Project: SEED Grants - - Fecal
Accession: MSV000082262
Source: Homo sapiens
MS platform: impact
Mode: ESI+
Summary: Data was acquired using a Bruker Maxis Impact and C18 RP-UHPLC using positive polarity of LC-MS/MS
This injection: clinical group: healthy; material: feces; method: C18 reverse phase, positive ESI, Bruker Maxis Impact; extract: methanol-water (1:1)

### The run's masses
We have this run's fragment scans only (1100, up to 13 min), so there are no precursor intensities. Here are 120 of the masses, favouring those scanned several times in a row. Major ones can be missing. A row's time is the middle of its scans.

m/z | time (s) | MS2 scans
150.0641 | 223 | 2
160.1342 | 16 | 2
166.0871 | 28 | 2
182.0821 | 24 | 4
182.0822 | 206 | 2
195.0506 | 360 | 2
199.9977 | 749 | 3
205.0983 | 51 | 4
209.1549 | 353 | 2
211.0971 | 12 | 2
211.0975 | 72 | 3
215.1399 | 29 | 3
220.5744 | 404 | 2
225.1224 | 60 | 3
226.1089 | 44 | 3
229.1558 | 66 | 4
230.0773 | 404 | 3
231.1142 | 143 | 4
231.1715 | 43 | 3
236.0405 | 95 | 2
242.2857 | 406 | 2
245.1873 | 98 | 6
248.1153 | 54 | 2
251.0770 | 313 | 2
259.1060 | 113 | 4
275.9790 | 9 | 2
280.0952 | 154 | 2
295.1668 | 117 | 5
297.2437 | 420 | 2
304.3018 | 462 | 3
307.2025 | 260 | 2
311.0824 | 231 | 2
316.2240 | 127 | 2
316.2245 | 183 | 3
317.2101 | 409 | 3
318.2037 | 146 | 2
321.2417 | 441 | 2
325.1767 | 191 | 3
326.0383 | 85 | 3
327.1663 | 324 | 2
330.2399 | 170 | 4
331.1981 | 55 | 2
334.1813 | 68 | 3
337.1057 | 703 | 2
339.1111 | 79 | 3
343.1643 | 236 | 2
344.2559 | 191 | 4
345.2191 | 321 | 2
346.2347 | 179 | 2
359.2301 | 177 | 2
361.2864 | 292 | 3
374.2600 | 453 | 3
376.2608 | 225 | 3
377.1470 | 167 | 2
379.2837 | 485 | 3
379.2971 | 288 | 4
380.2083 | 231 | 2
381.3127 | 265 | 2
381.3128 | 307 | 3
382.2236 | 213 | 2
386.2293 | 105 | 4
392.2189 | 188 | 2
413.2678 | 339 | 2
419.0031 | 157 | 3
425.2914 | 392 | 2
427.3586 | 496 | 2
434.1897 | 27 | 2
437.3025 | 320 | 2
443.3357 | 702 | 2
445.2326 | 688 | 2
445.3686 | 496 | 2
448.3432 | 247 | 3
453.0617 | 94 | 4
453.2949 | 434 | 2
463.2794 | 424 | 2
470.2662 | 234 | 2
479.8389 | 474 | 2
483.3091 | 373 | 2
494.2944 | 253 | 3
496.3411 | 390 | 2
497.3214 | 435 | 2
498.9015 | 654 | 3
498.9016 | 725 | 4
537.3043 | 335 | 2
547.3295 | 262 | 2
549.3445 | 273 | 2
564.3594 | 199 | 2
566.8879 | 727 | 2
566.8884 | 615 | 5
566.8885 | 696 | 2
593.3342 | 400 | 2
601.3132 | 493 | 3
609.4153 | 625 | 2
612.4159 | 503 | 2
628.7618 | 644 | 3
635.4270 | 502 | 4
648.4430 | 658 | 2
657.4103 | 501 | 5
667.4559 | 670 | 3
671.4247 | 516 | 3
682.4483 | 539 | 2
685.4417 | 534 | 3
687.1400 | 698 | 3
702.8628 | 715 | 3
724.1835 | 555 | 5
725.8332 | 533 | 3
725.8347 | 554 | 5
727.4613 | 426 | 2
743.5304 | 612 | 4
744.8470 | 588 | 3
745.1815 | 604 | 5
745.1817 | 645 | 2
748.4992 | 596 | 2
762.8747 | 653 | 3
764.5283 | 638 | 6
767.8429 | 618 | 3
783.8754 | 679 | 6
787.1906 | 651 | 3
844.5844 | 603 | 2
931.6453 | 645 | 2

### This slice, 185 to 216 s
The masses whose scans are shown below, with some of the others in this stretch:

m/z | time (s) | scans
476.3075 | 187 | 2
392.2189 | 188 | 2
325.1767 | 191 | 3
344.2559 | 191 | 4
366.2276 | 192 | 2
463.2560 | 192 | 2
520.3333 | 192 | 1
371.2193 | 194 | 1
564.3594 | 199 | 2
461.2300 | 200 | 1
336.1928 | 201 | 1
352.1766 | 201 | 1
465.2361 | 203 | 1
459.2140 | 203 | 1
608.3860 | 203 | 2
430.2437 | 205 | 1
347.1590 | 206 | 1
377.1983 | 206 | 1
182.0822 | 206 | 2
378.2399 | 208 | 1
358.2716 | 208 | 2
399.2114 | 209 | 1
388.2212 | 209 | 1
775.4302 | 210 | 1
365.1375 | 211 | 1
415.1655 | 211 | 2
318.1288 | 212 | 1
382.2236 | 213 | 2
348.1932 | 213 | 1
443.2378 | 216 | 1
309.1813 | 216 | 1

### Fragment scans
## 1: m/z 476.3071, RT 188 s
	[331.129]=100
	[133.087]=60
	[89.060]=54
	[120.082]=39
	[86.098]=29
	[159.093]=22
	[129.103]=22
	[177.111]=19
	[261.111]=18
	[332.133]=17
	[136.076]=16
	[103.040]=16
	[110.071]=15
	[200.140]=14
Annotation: Tentative composition C20H46NO11+.

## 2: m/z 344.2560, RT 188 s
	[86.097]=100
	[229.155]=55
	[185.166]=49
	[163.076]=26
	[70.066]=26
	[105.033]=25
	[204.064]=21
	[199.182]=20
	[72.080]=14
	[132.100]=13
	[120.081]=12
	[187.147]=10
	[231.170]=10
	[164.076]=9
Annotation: Ion C17H34N3O4+, likely [M+H]+ of C17H33N3O4; structure open. Confidence 0.94.
Peak assignments:
70.066 C4H8N+
86.097 C5H12N+
105.033 C7H5O+
120.081 C8H10N+
163.076 C10H11O2+
185.166 C10H21N2O+ (C7H13NO3 lost)
187.147 C9H19N2O2+ (C8H15NO2 lost)
199.182 C11H23N2O+ (C6H11NO3 lost)
229.155 C11H21N2O3+ (C6H13NO lost)
231.170 C11H23N2O3+ (C6H11NO lost)

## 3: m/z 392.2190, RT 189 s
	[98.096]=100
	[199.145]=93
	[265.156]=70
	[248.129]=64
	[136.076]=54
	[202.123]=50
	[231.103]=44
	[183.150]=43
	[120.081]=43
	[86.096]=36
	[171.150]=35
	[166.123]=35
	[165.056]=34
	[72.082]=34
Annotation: Ranked ion formulas (unconfirmed): C20H30N3O5+ 0.54. Top candidate: [M+H]+ of C20H29N3O5. Under C20H30N3O5+: assigned product ions: 265.156 C14H21N2O3+, 248.129 C14H18NO3+, 231.103 C14H15O3+, 202.123 C13H16NO+, 199.145 C10H19N2O2+, 183.150 C10H19N2O+, 171.150 C9H19N2O+, 166.123 C10H16NO+, 165.056 C9H9O3+, 136.076 C8H10NO+, 120.081 C8H10N+, 98.096 C6H12N+, 86.096 C5H12N+, 72.082 C4H10N+.

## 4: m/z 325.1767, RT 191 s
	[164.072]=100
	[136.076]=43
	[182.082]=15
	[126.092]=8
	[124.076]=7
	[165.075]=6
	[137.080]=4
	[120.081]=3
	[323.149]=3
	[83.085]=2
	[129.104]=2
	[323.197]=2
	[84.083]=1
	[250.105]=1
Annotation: Tentative composition C16H25N2O5+. This spectrum alone may not be enough to confirm it. Confidence 0.71.
Peak assignments:
124.076 C7H10NO+
126.092 C7H12NO+ (C9H13NO4 lost)
136.076 C8H10NO+ (C8H15NO4 lost)
164.072 C9H10NO2+ (C7H15NO3 lost)
182.082 C9H12NO3+ (C7H13NO2 lost)

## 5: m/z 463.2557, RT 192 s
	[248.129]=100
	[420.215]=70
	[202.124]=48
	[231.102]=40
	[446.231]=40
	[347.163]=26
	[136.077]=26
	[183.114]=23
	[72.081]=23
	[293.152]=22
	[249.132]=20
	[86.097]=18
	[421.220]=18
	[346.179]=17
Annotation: Ion C23H35N4O6+, likely [M+H]+ of C23H34N4O6; structure open. Confidence 0.79.
Peak assignments:
72.081 C4H10N+
86.097 C5H12N+
136.077 C8H10NO+
183.114 C9H15N2O2+
202.124 C13H16NO+
231.102 C14H15O3+
248.129 C14H18NO3+
293.152 C15H21N2O4+ (C8H14N2O2 lost)
347.163 C18H23N2O5+ (C5H12N2O lost)
420.215 C21H30N3O6+ (C2H5N lost)
446.231 C23H32N3O6+ (NH3 lost)

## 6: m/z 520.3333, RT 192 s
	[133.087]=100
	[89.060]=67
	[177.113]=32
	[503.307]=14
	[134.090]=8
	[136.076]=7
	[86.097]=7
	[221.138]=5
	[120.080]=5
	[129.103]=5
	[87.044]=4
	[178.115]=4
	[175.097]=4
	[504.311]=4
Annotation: Composition C22H50NO12+; not identified further. Confidence 1.00. Likely class: Organooxygen compounds.
Peak assignments:
87.044 C4H7O2+
89.060 C4H9O2+
133.087 C6H13O3+
175.097 C8H15O4+
177.113 C8H17O4+
221.138 C10H21O5+
503.307 C22H47O12+ (NH3 lost)

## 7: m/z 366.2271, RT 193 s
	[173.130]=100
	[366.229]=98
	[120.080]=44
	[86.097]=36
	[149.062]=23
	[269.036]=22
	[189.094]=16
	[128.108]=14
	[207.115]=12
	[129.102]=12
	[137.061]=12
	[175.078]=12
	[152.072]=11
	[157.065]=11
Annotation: Composition C20H32NO5+; not identified further. This scan alone may not settle the call.

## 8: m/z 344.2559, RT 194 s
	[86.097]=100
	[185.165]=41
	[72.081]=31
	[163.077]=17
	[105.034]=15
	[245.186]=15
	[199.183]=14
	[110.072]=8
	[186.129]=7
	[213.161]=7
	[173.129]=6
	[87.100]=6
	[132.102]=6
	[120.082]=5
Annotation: Ion C17H34N3O4+, likely [M+H]+ of C17H33N3O4; structure open. Confidence 0.96. Likely class: Polypeptides.
Peak assignments:
72.081 C4H10N+
86.097 C5H12N+
105.034 C7H5O+
110.072 C5H8N3+
120.082 C8H10N+
132.102 C6H14NO2+
163.077 C10H11O2+
173.129 C8H17N2O2+ (C9H17NO2 lost)
185.165 C10H21N2O+ (C7H13NO3 lost)
186.129 C13H16N+
199.183 C11H23N2O+ (C6H11NO3 lost)
213.161 C11H21N2O2+ (C6H13NO2 lost)
245.186 C12H25N2O3+ (C5H9NO lost)

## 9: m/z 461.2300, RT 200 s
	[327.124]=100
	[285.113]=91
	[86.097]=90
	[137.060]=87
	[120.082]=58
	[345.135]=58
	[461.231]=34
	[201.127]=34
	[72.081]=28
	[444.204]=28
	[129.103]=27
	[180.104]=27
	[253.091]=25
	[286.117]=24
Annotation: Mass differences fit NH3 to 444.204. Ranked ion formulas (unconfirmed): C24H33N2O7+ 0.65. Under C24H33N2O7+: fragments: 444.204 C24H30NO7+, 345.135 C19H21O6+, 327.124 C19H19O5+, 285.113 C17H17O4+, 180.104 C10H14NO2+, 137.060 C8H9O2+, 129.103 C6H13N2O+, 120.082 C8H10N+, 86.097 C5H12N+, 72.081 C4H10N+.

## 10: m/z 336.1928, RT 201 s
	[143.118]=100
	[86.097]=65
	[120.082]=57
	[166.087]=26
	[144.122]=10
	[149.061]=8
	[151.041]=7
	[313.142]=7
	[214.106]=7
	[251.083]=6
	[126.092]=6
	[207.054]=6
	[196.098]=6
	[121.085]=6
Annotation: Tentatively Gly-Leu-Phe, CC(C)CC(NC(=O)CN)C(=O)NC(Cc1ccccc1)C(=O)O or a related isomer (C17H25N3O4, [M+H]+). Confidence 0.51.
Possible structures for C17H25N3O4 [M+H]+ (probability):
Gly-Leu-Phe, CC(C)CC(NC(=O)CN)C(=O)NC(Cc1ccccc1)C(=O)O 0.29
Gly-Ile-Phe, CCC(C)C(NC(=O)CN)C(=O)NC(Cc1ccccc1)C(=O)O 0.03
none of these 0.68
Peak assignments:
86.097 C5H12N+
120.082 C8H10N+
126.092 C7H12NO+
143.118 C7H15N2O+ (C10H11NO3 lost)
149.061 C9H9O2+ (C8H17N3O2 lost)
151.041 C8H7O3+ (C9H19N3O lost)
166.087 C9H12NO2+ (C8H14N2O2 lost)
196.098 C10H14NO3+ (C7H12N2O lost)

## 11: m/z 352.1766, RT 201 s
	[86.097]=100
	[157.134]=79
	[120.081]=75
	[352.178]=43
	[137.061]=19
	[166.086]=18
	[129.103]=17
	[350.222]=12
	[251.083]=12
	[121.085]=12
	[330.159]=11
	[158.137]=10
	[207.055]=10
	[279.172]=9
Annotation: By mass alone: 120.081 C8H10N+, 86.097 C5H12N+.

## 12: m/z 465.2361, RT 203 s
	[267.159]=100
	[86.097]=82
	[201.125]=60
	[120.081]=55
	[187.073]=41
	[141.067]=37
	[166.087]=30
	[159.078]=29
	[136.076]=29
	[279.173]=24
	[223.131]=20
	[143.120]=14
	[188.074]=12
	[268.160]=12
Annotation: Ion C22H33N4O7+, likely [M+H]+ of C22H32N4O7; structure open. Confidence 0.82.
Peak assignments:
86.097 C5H12N+
120.081 C8H10N+
136.076 C8H10NO+
141.067 C6H9N2O2+
143.120 C7H15N2O+
159.078 C6H11N2O3+
166.087 C9H12NO2+
187.073 C7H11N2O4+
201.125 C9H17N2O3+
223.131 C8H19N2O5+
279.173 C15H23N2O3+ (C7H10N2O4 lost)

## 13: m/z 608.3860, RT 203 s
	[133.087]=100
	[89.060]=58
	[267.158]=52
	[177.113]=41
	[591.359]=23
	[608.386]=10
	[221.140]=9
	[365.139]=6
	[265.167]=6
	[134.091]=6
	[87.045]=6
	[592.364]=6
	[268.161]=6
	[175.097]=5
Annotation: [M+NH4]+ of C26H54O14, probably HO-PEG13-OH, OCCOCCOCCOCCOCCOCCOCCOCCOCCOCCOCCOCCOCCO. Confidence 0.71. Likely class: Organooxygen compounds.
Possible structures for C26H54O14 [M+NH4]+ (probability):
HO-PEG13-OH, OCCOCCOCCOCCOCCOCCOCCOCCOCCOCCOCCOCCOCCO 0.71
none of these 0.29
Peak assignments:
87.045 C4H7O2+
89.060 C4H9O2+ (piece *CCOCCO)
133.087 C6H13O3+ (piece *CCOCCOCCO)
175.097 C8H15O4+
177.113 C8H17O4+ (piece *CCOCCOCCOCCO)
221.140 C10H21O5+ (piece *CCOCCOCCOCCOCCO)
265.167 C12H25O6+ (piece *CCOCCOCCOCCOCCOCCO)
591.359 C26H55O14+ (NH3 lost)
608.386 C26H58NO14+ precursor

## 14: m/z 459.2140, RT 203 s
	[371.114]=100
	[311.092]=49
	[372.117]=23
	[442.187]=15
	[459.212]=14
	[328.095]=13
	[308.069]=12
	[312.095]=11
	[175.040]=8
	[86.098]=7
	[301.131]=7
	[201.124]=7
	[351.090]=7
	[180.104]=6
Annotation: Mass differences fit NH3 to 442.187. Ranked ion formulas (unconfirmed): C24H31N2O7+ 0.83. Under C24H31N2O7+: fragment formulas: 442.187 C24H28NO7+, 371.114 C20H19O7+, 311.092 C18H15O5+, 301.131 C14H21O7+, 201.124 C9H17N2O3+, 180.104 C10H14NO2+, 175.040 C10H7O3+, 86.098 C5H12N+.

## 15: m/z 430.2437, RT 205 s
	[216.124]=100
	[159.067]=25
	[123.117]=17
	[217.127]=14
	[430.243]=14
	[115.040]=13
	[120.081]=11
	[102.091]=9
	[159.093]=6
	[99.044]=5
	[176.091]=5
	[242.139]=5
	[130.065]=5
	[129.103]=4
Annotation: [M+H]+ of C21H35NO8, probably COC(=O)CCC(=O)OCCN1C(C)(C)CC(OC(=O)CCC(=O)OC)CC1(C)C. Confidence 0.75.
Possible structures for C21H35NO8 [M+H]+ (probability):
COC(=O)CCC(=O)OCCN1C(C)(C)CC(OC(=O)CCC(=O)OC)CC1(C)C 0.75
none of these 0.25
Peak assignments:
99.044 C5H7O2+
102.091 C5H12NO+
115.040 C5H7O3+ (piece *C(=O)CCC(=O)OC)
120.081 C8H10N+
123.117 C9H15+
130.065 C9H8N+
159.067 C7H11O4+ (piece *CCOC(=O)CCC(=O)OC)
216.124 C10H18NO4+
242.139 C12H20NO4+ (C9H16O4 lost)
430.243 C21H36NO8+ precursor

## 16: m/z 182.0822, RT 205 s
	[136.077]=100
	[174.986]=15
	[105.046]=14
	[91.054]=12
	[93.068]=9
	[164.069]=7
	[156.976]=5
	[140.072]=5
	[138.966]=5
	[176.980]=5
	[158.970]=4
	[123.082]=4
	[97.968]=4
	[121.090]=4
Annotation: Ion C9H12NO3+, likely [M+H]+ of C9H11NO3; structure open. Confidence 0.93.
Possible structures for C9H11NO3 [M+H]+ (probability):
3-Hydroxyphenylalanine, NC(Cc1cccc(O)c1)C(=O)O 0.13
none of these 0.87
Peak assignments:
91.054 C7H7+ (C2H5NO3 lost)
136.077 C8H10NO+ (CH2O2 lost)
140.072 C7H10NO2+ (C2H2O lost)

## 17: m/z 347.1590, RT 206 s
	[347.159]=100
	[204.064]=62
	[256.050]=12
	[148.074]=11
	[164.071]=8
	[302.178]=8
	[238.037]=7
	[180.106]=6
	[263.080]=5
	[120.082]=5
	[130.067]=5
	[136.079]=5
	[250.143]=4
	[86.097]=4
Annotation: Ranked ion formulas (unconfirmed): C19H21F2N2O2+ 0.74. Top candidate: [M+H]+ of C19H20F2N2O2. Under C19H21F2N2O2+: fragment formulas: 250.143 C15H18F2N+, 204.064 C12H8F2N+, 164.071 C9H10NO2+, 136.079 C5H11FNO2+, 86.097 C5H12N+.

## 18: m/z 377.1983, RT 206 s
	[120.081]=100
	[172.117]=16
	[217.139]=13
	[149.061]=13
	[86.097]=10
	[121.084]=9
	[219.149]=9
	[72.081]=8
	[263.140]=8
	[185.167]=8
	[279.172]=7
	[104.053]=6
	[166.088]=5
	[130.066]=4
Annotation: By mass alone: 120.081 C8H10N+, 86.097 C5H12N+, 72.081 C4H10N+.

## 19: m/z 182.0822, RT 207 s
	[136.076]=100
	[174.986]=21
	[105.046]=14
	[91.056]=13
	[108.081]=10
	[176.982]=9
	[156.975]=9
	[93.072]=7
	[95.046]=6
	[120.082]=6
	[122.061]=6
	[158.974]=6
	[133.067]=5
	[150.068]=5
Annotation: Ion C9H12NO3+, likely [M+H]+ of C9H11NO3; structure open. Confidence 0.90.
Peak assignments:
91.056 C7H7+ (C2H5NO3 lost)
93.072 C7H9+ (C2H3NO3 lost)
108.081 C7H10N+ (C2H2O3 lost)
120.082 C8H10N+ (CH2O3 lost)
122.061 C7H8NO+ (C2H4O2 lost)
136.076 C8H10NO+ (CH2O2 lost)

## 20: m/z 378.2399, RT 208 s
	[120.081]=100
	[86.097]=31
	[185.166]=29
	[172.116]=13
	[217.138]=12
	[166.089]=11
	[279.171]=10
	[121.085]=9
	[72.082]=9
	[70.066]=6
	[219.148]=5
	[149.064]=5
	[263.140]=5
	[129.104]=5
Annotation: Ion C20H32N3O4+, likely [M+H]+ of C20H31N3O4; structure open. Confidence 0.94. Likely class: Polypeptides.
Possible structures for C20H31N3O4 [M+H]+ (probability):
Val-Leu-Phe, CC(C)CC(NC(=O)C(N)C(C)C)C(=O)NC(Cc1ccccc1)C(=O)O 0.19
Val-Ile-Phe, CCC(C)C(NC(=O)C(N)C(C)C)C(=O)NC(Cc1ccccc1)C(=O)O 0.08
none of these 0.73
Peak assignments:
70.066 C4H8N+
72.082 C4H10N+
86.097 C5H12N+
120.081 C8H10N+
129.104 C6H13N2O+
185.166 C10H21N2O+ (C10H11NO3 lost)
263.140 C14H19N2O3+ (C6H13NO lost)
279.171 C15H23N2O3+ (C5H9NO lost)

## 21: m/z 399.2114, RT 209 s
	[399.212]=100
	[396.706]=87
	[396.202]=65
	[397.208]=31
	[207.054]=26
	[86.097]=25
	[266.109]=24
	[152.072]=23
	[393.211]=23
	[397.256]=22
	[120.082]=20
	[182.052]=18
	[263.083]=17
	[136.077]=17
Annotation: By mass alone: 136.077 C8H10NO+, 120.082 C8H10N+, 86.097 C5H12N+.

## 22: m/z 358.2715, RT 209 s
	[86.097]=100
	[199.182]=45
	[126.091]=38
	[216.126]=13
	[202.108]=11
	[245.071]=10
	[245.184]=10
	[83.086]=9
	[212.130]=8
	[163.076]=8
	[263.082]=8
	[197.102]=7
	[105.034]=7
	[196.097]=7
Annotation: Ion C18H36N3O4+, likely [M+H]+ of C18H35N3O4; structure open. Confidence 0.91.
Peak assignments:
83.086 C6H11+
86.097 C5H12N+
105.034 C7H5O+
126.091 C7H12NO+
163.076 C10H11O2+
196.097 C10H14NO3+
199.182 C11H23N2O+ (C7H13NO3 lost)
202.108 C9H16NO4+ (C9H20N2 lost)
212.130 C11H18NO3+ (C7H18N2O lost)
216.126 C10H18NO4+ (C8H18N2 lost)

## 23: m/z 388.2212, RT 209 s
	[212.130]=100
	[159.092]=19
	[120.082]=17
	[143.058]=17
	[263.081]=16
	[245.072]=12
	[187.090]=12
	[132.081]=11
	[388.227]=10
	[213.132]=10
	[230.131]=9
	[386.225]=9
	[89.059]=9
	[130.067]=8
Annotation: Tentative composition C16H30N5O6+. This spectrum alone may not be enough to confirm it. Confidence 0.71.
Peak assignments:
120.082 C8H10N+
132.081 C9H10N+
143.058 C4H7N4O2+
159.092 C10H11N2+
212.130 C11H18NO3+ (C5H12N4O3 lost)
230.131 C13H16N3O+

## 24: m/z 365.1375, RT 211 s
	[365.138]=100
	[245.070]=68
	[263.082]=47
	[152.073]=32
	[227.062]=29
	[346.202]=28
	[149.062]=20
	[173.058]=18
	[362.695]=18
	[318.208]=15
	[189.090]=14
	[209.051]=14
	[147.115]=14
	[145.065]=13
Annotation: Unassigned.

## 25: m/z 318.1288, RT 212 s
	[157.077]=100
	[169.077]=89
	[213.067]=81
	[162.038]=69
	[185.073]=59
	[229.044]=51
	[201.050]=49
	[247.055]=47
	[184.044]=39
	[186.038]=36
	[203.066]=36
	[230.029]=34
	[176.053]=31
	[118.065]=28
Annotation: Tentative composition C16H20N3O2S+. Confidence 0.54.
Peak assignments:
118.065 C8H8N+
157.077 C10H9N2+ (C6H11NO2S lost)
162.038 C9H8NS+ (C7H12N2O2 lost)
169.077 C11H9N2+ (C5H11NO2S lost)
176.053 C10H10NS+ (C6H10N2O2 lost)
184.044 C8H10NO2S+ (C8H10N2 lost)
185.073 C11H9N2O+ (C5H11NOS lost)
186.038 C11H8NS+ (C5H12N2O2 lost)
201.050 C11H9N2S+ (C5H11NO2 lost)
203.066 C11H11N2S+ (C5H9NO2 lost)
213.067 C12H9N2O2+ (C4H11NS lost)
229.044 C12H9N2OS+ (C4H11NO lost)
230.029 C12H8NO2S+ (C4H12N2 lost)
247.055 C12H11N2O2S+ (C4H9N lost)

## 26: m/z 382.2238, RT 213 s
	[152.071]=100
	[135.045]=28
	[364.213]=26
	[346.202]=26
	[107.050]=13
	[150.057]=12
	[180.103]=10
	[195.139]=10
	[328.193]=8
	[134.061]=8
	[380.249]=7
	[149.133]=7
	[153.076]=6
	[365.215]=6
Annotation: Ion C20H32NO6+, likely [M+H]+ of C20H31NO6; structure open. Confidence 0.91.
Possible structures for C20H31NO6 [M+H]+ (probability):
O=C(O)CCCCCCCCCCC(=O)NCC(O)c1ccc(O)c(O)c1 (in silico) 0.22
none of these 0.78
Peak assignments:
107.050 C7H7O+
134.061 C8H8NO+
135.045 C8H7O2+
149.133 C11H17+
150.057 C8H8NO2+
152.071 C8H10NO2+
180.103 C10H14NO2+
195.139 C12H19O2+ (C8H13NO4 lost)
328.193 C20H26NO3+ (3 H2O lost)
346.202 C20H28NO4+ (2 H2O lost)
364.213 C20H30NO5+ (H2O lost)

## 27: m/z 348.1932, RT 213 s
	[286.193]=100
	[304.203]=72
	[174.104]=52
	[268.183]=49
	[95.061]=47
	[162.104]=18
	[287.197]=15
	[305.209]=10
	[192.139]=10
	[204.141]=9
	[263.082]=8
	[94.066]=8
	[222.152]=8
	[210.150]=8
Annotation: Mass differences fit CO2 to 304.203. Ranked ion formulas (unconfirmed): C18H26N3O4+ 0.82. Top candidate: [M+H]+ of C18H25N3O4. Under C18H26N3O4+: assigned ions: 304.203 C17H26N3O2+, 286.193 C17H24N3O+, 268.183 C17H22N3+, 222.152 C13H20NO2+, 210.150 C12H20NO2+, 192.139 C12H18NO+, 174.104 C10H12N3+, 162.104 C9H12N3+, 95.061 C5H7N2+, 94.066 C6H8N+.

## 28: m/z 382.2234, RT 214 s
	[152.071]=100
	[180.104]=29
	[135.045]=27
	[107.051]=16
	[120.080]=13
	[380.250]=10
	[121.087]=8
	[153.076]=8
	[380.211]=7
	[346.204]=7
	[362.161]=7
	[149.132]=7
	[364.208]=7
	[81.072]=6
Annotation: Ion C20H32NO6+, likely [M+H]+ of C20H31NO6; structure open. Confidence 0.99.
Possible structures for C20H31NO6 [M+H]+ (probability):
O=C(O)CCCCCCCCCCC(=O)NCC(O)c1ccc(O)c(O)c1 (in silico) 0.20
none of these 0.80
Peak assignments:
107.051 C7H7O+
120.080 C8H10N+
121.087 C5H13O3+
135.045 C8H7O2+
152.071 C8H10NO2+
180.104 C10H14NO2+
346.204 C20H28NO4+ (2 H2O lost)

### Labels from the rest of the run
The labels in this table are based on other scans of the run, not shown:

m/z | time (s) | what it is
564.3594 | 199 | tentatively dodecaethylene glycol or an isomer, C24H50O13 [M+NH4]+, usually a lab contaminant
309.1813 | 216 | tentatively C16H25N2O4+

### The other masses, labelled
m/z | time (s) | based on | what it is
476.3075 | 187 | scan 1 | tentatively C20H46NO11+
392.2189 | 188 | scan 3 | not assigned
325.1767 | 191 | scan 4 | tentatively C16H25N2O5+
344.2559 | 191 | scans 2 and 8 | probably C17H33N3O4 [M+H]+
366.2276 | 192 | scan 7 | probably C20H32NO5+
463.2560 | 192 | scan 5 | probably C23H34N4O6 [M+H]+
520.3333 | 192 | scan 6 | C22H50NO12+
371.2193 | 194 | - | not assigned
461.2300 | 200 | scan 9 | not assigned
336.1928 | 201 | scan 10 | tentatively Gly-Leu-Phe or an isomer, C17H25N3O4 [M+H]+
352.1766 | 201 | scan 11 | not assigned
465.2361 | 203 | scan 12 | probably C22H32N4O7 [M+H]+
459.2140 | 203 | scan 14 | not assigned
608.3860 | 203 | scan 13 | likely HO-PEG13-OH, C26H54O14 [M+NH4]+, usually a lab contaminant
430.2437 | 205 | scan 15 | likely COC(=O)CCC(=O)OCCN1C(C)(C)CC(OC(=O)CCC(=O)OC)CC1(C)C, C21H35NO8 [M+H]+, usually a lab contaminant
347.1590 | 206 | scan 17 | not assigned
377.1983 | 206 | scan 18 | not assigned
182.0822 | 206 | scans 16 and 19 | probably C9H11NO3 [M+H]+
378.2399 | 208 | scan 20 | probably C20H31N3O4 [M+H]+
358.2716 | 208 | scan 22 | probably C18H35N3O4 [M+H]+
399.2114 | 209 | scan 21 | not assigned
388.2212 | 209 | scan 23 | tentatively C16H30N5O6+
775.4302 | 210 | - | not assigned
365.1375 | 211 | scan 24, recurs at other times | not assigned (perhaps background, or a peak's tail)
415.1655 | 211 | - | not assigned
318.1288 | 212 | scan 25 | tentatively C16H20N3O2S+
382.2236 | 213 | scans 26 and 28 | probably C20H31NO6 [M+H]+
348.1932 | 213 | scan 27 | not assigned
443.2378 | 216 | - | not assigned